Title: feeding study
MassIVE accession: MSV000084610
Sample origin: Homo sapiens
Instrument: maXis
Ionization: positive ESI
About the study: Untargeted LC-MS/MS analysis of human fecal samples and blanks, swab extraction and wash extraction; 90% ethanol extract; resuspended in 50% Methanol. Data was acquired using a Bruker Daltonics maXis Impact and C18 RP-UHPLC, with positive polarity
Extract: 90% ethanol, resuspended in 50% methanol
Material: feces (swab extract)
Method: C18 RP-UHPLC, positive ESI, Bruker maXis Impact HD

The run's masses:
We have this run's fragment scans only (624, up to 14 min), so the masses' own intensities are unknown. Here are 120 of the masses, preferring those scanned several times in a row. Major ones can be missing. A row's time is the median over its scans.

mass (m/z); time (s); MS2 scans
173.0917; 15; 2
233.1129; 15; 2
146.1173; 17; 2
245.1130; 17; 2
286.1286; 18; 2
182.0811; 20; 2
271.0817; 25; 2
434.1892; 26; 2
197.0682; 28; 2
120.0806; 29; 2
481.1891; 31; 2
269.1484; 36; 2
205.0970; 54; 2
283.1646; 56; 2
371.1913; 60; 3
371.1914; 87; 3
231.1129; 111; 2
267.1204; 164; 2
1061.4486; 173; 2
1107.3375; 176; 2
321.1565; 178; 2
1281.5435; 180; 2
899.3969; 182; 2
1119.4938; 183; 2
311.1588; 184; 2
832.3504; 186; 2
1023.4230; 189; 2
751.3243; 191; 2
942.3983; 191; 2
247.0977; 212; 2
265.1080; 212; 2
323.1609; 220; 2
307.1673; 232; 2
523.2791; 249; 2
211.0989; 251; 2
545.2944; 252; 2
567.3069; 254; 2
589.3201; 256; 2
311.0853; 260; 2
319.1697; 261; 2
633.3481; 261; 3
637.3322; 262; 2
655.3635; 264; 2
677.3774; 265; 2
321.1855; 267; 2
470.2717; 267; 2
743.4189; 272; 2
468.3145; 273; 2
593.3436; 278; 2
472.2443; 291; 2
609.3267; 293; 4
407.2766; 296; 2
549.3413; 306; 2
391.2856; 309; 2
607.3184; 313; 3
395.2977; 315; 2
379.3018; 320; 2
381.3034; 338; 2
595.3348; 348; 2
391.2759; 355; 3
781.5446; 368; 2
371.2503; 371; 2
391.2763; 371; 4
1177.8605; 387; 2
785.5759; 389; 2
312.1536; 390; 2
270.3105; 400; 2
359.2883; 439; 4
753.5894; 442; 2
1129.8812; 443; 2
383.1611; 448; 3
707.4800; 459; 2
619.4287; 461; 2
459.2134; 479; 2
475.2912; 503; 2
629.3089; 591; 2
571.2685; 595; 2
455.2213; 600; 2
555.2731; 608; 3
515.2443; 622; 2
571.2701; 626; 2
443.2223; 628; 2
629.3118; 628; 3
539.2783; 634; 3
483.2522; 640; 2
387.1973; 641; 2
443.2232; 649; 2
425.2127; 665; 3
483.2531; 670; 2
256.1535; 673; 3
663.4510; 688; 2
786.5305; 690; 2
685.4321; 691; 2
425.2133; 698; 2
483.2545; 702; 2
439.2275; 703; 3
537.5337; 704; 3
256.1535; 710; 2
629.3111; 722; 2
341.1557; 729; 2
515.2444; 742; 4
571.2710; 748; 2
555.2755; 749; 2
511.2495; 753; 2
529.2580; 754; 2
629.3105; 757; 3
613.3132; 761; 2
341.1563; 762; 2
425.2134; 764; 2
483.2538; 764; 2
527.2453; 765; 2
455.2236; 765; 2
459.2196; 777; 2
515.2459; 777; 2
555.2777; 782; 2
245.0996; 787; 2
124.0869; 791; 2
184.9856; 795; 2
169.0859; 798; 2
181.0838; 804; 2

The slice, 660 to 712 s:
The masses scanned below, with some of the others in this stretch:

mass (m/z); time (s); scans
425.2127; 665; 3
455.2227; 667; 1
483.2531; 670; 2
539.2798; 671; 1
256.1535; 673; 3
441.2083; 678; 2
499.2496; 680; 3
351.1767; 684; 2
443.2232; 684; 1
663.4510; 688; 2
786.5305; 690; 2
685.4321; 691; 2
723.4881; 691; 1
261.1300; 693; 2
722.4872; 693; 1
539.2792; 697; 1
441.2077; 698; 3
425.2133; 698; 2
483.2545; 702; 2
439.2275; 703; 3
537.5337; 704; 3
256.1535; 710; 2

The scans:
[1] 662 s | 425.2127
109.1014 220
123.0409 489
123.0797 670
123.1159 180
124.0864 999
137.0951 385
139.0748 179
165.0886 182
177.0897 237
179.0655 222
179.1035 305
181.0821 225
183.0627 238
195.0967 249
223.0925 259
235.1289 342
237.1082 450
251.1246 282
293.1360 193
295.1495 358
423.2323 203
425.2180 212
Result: By mass alone: 109.1014 C8H13+. No formula scored well. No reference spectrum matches.

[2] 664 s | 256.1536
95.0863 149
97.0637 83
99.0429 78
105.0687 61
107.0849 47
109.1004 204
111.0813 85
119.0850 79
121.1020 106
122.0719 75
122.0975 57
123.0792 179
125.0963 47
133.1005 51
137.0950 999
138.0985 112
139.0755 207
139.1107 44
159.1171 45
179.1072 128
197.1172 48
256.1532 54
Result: Composition C13H22NO4+; not identified further.
Assigned peaks:
m/z 95.0863 C7H11+
m/z 97.0637 C6H9O+
m/z 99.0429 C5H7O2+
m/z 105.0687 C8H9+
m/z 107.0849 C8H11+
m/z 109.1004 C8H13+
m/z 111.0813 C7H11O+
m/z 119.0850 C9H11+
m/z 121.1020 C9H13+
m/z 122.0975 C8H12N+
m/z 125.0963 C8H13O+
m/z 133.1005 C10H13+
m/z 137.0950 C9H13O+
m/z 139.0755 C8H11O2+
m/z 139.1107 C9H15O+
m/z 159.1171 C12H15+
m/z 179.1072 C11H15O2+ (C2H7NO2 lost)
m/z 197.1172 C11H17O3+ (C2H5NO lost)
m/z 256.1532 precursor

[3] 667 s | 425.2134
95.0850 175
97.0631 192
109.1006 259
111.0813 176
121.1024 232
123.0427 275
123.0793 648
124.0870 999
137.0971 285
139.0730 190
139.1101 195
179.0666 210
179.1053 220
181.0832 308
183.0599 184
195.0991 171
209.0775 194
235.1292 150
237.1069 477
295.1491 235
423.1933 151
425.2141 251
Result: Tentative composition C20H34NaO8+. The call may need more than this one scan.
Assigned peaks:
m/z 95.0850 C7H11+
m/z 109.1006 C8H13+
m/z 111.0813 C7H11O+
m/z 121.1024 C9H13+
m/z 137.0971 C9H13O+
m/z 139.0730 C6H12NaO2+
m/z 179.0666 C8H12NaO3+
m/z 181.0832 C8H14NaO3+
m/z 195.0991 C9H16NaO3+
m/z 209.0775 C9H14NaO4+
m/z 235.1292 C12H20NaO3+
m/z 237.1069 C11H18NaO4+
m/z 295.1491 C14H24NaO5+
m/z 425.2141 precursor

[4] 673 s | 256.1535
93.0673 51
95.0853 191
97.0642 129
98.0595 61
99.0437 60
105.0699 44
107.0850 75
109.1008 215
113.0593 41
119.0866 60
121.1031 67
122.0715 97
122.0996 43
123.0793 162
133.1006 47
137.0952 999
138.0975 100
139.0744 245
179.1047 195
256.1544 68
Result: Composition C13H22NO4+; not identified further.
Assigned peaks:
m/z 95.0853 C7H11+
m/z 97.0642 C6H9O+
m/z 98.0595 C5H8NO+
m/z 99.0437 C5H7O2+
m/z 105.0699 C8H9+
m/z 107.0850 C8H11+
m/z 109.1008 C8H13+
m/z 113.0593 C6H9O2+
m/z 119.0866 C9H11+
m/z 133.1006 C10H13+
m/z 137.0952 C9H13O+
m/z 139.0744 C8H11O2+
m/z 179.1047 C11H15O2+ (C2H7NO2 lost)
m/z 256.1544 precursor

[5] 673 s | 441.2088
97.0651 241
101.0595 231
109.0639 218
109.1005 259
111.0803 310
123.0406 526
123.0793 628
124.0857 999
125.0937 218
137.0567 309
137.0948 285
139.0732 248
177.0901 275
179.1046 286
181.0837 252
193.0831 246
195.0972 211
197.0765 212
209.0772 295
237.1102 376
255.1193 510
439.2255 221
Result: Candidate ion formulas, none certain: C20H34NaO9+ 0.12. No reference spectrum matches.

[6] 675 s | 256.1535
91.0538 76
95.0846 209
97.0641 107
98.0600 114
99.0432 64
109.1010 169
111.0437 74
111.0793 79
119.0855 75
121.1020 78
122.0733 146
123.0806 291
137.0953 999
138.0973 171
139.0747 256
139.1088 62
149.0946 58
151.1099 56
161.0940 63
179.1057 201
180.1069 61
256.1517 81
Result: Composition C13H22NO4+; not identified further.
Assigned peaks:
m/z 91.0538 C7H7+
m/z 95.0846 C7H11+
m/z 97.0641 C6H9O+
m/z 98.0600 C5H8NO+
m/z 99.0432 C5H7O2+
m/z 109.1010 C8H13+
m/z 111.0437 C6H7O2+
m/z 111.0793 C7H11O+
m/z 119.0855 C9H11+
m/z 121.1020 C9H13+
m/z 137.0953 C9H13O+
m/z 139.0747 C8H11O2+
m/z 149.0946 C10H13O+
m/z 151.1099 C10H15O+
m/z 179.1057 C11H15O2+ (C2H7NO2 lost)
m/z 256.1517 precursor

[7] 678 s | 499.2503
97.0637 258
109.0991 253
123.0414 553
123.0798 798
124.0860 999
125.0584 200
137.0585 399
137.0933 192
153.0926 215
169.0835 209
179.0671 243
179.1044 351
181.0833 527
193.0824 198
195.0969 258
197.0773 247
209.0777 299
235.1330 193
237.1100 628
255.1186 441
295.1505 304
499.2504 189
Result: Tentative composition C23H40NaO10+.
Assigned peaks:
m/z 137.0933 C7H14NaO+
m/z 169.0835 C7H14NaO3+
m/z 179.0671 C8H12NaO3+
m/z 179.1044 C9H16NaO2+
m/z 181.0833 C8H14NaO3+
m/z 193.0824 C9H14NaO3+
m/z 195.0969 C9H16NaO3+
m/z 197.0773 C8H14NaO4+
m/z 209.0777 C9H14NaO4+
m/z 235.1330 C14H19O3+
m/z 499.2504 precursor

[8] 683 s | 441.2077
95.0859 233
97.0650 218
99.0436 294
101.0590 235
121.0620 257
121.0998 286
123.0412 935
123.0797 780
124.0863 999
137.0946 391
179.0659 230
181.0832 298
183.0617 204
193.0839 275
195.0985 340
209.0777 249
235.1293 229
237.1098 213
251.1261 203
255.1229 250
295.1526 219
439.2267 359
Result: Mass differences fit C6H10O4 to 295.1526. By mass alone: 95.0859 C7H11+. Candidate ion formulas, none certain: C20H34NaO9+ 0.08. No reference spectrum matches.

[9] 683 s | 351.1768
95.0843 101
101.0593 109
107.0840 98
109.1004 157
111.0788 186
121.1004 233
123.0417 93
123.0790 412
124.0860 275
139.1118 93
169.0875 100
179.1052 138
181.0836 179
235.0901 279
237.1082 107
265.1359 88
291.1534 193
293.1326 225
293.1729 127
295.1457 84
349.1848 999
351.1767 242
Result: Tentative composition C17H28NaO6+. A better scan would help confirm this.
Assigned peaks:
m/z 101.0593 C5H9O2+
m/z 109.1004 C8H13+
m/z 121.1004 C9H13+
m/z 139.1118 C9H15O+
m/z 181.0836 C8H14NaO3+
m/z 237.1082 C11H18NaO4+
m/z 291.1534 C15H24NaO4+ (C2H4O2 lost)
m/z 293.1326 C14H22NaO5+ (C3H6O lost)
m/z 351.1767 precursor

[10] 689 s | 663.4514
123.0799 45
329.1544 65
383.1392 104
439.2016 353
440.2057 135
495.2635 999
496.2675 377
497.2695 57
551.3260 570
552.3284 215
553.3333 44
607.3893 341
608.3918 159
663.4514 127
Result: Tris(2,4-di-tert-butylphenyl)phosphate, C42H63O4P, [M+H]+, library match (level 2). SMILES CC(C)(C)c1cc(C(C)(C)C)ccc1OP(=O)(Oc1ccc(C(C)(C)C)cc1C(C)(C)C)Oc1ccc(C(C)(C)C)cc1C(C)(C)C. Belongs to Organic phosphoric acids and derivatives.
Assigned peaks:
m/z 383.1392 C22H24O4P+
m/z 439.2016 C26H32O4P+
m/z 495.2635 C30H40O4P+
m/z 551.3260 C34H48O4P+
m/z 607.3893 C38H56O4P+ (C4H8 lost)
m/z 663.4514 precursor

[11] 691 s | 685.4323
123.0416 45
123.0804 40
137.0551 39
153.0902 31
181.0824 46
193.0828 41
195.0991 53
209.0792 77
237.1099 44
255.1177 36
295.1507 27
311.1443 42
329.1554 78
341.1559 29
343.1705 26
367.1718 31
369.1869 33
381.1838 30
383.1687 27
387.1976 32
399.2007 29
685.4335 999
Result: Appears at about the same time as scan 10, and the two masses fit one molecule, C42H63O4P, as [M+H]+ there and [M+Na]+ here. From this scan alone: No formula scored well. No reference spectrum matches.

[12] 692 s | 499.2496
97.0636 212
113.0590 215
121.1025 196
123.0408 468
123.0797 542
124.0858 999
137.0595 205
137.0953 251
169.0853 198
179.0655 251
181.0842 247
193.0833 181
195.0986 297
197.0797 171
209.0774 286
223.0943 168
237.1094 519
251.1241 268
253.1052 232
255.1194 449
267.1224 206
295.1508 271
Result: Tentative composition C23H40NaO10+.
Assigned peaks:
m/z 113.0590 C6H9O2+
m/z 121.1025 C9H13+
m/z 137.0595 C8H9O2+
m/z 137.0953 C9H13O+
m/z 169.0853 C9H13O3+
m/z 193.0833 C9H14NaO3+
m/z 195.0986 C9H16NaO3+
m/z 209.0774 C9H14NaO4+
m/z 251.1241 C12H20NaO4+
m/z 255.1194 C11H20NaO5+

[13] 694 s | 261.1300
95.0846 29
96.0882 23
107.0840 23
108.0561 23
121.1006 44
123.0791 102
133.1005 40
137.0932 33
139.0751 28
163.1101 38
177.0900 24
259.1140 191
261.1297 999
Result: Tentative composition C19H17O+. A better scan would help confirm this.

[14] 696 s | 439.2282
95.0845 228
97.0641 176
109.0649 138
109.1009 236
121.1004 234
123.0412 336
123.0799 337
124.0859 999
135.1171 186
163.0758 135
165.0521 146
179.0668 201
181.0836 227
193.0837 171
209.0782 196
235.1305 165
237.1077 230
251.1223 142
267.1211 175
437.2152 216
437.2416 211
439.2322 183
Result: By mass alone: 135.1171 C10H15+. Candidate ion formulas, none certain: C21H36NaO8+ 0.09. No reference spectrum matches.

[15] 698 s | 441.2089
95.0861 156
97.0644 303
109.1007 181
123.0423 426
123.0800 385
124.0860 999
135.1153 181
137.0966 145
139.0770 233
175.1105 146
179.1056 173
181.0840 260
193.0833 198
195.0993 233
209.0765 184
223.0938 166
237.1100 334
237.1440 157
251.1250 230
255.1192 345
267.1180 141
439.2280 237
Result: By mass alone: 95.0861 C7H11+. No formula scored well. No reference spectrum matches.

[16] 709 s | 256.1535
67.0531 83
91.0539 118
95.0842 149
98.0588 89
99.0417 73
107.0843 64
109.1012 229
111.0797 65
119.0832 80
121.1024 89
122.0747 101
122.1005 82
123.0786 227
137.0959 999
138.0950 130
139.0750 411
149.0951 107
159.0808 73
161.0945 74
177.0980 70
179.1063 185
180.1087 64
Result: Composition C13H22NO4+; not identified further.
Assigned peaks:
m/z 67.0531 C5H7+
m/z 91.0539 C7H7+
m/z 95.0842 C7H11+
m/z 98.0588 C5H8NO+
m/z 107.0843 C8H11+
m/z 109.1012 C8H13+
m/z 111.0797 C7H11O+
m/z 121.1024 C9H13+
m/z 137.0959 C9H13O+
m/z 139.0750 C8H11O2+
m/z 149.0951 C10H13O+
m/z 159.0808 C11H11O+
m/z 161.0945 C11H13O+
m/z 179.1063 C11H15O2+ (C2H7NO2 lost)

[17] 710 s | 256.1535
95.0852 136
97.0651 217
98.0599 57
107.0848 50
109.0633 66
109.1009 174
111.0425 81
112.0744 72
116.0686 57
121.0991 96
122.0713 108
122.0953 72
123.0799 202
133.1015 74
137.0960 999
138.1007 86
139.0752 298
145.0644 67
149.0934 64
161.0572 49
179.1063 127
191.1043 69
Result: Composition C13H22NO4+; not identified further.
Assigned peaks:
m/z 95.0852 C7H11+
m/z 97.0651 C6H9O+
m/z 98.0599 C5H8NO+
m/z 107.0848 C8H11+
m/z 109.0633 C7H9O+
m/z 109.1009 C8H13+
m/z 111.0425 C6H7O2+
m/z 112.0744 C6H10NO+
m/z 122.0953 C8H12N+
m/z 133.1015 C10H13+
m/z 137.0960 C9H13O+
m/z 139.0752 C8H11O2+
m/z 145.0644 C10H9O+
m/z 179.1063 C11H15O2+ (C2H7NO2 lost)
m/z 191.1043 C12H15O2+

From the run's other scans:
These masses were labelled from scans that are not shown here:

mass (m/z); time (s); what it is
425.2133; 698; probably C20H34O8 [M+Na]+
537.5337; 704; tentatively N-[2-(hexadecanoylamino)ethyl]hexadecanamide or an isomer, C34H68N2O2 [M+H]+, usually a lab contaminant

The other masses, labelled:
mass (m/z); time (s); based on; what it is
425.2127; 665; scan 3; tentatively C20H34NaO8+
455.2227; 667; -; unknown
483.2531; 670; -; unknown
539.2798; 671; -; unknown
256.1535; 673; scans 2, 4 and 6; C13H22NO4+
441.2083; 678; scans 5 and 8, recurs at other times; unknown (perhaps background, or a peak's tail)
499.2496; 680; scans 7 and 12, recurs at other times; tentatively C23H40NaO10+ (perhaps background, or a peak's tail)
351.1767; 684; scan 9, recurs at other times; tentatively C17H28NaO6+ (perhaps background, or a peak's tail)
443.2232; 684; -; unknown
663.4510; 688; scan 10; putatively Tris(2,4-di-tert-butylphenyl)phosphate, C42H63O4P [M+H]+, usually a lab contaminant
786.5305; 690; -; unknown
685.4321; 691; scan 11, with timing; probably [M+Na]+ of the molecule that gives 663.4510 (putatively Tris(2,4-di-tert-butylphenyl)phosphate), usually a lab contaminant
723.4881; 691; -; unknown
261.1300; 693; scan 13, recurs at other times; tentatively C19H17O+ (perhaps background, or a peak's tail)
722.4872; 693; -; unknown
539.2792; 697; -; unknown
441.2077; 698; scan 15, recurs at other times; unknown (perhaps background, or a peak's tail)
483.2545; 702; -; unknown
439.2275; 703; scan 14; unknown
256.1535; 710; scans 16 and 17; C13H22NO4+

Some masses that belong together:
- At 688 s, 2 masses probably come from one molecule, putatively Tris(2,4-di-tert-butylphenyl)phosphate (C42H63O4P), usually a lab contaminant: 663.4510 [M+H]+ and 685.4321 [M+Na]+.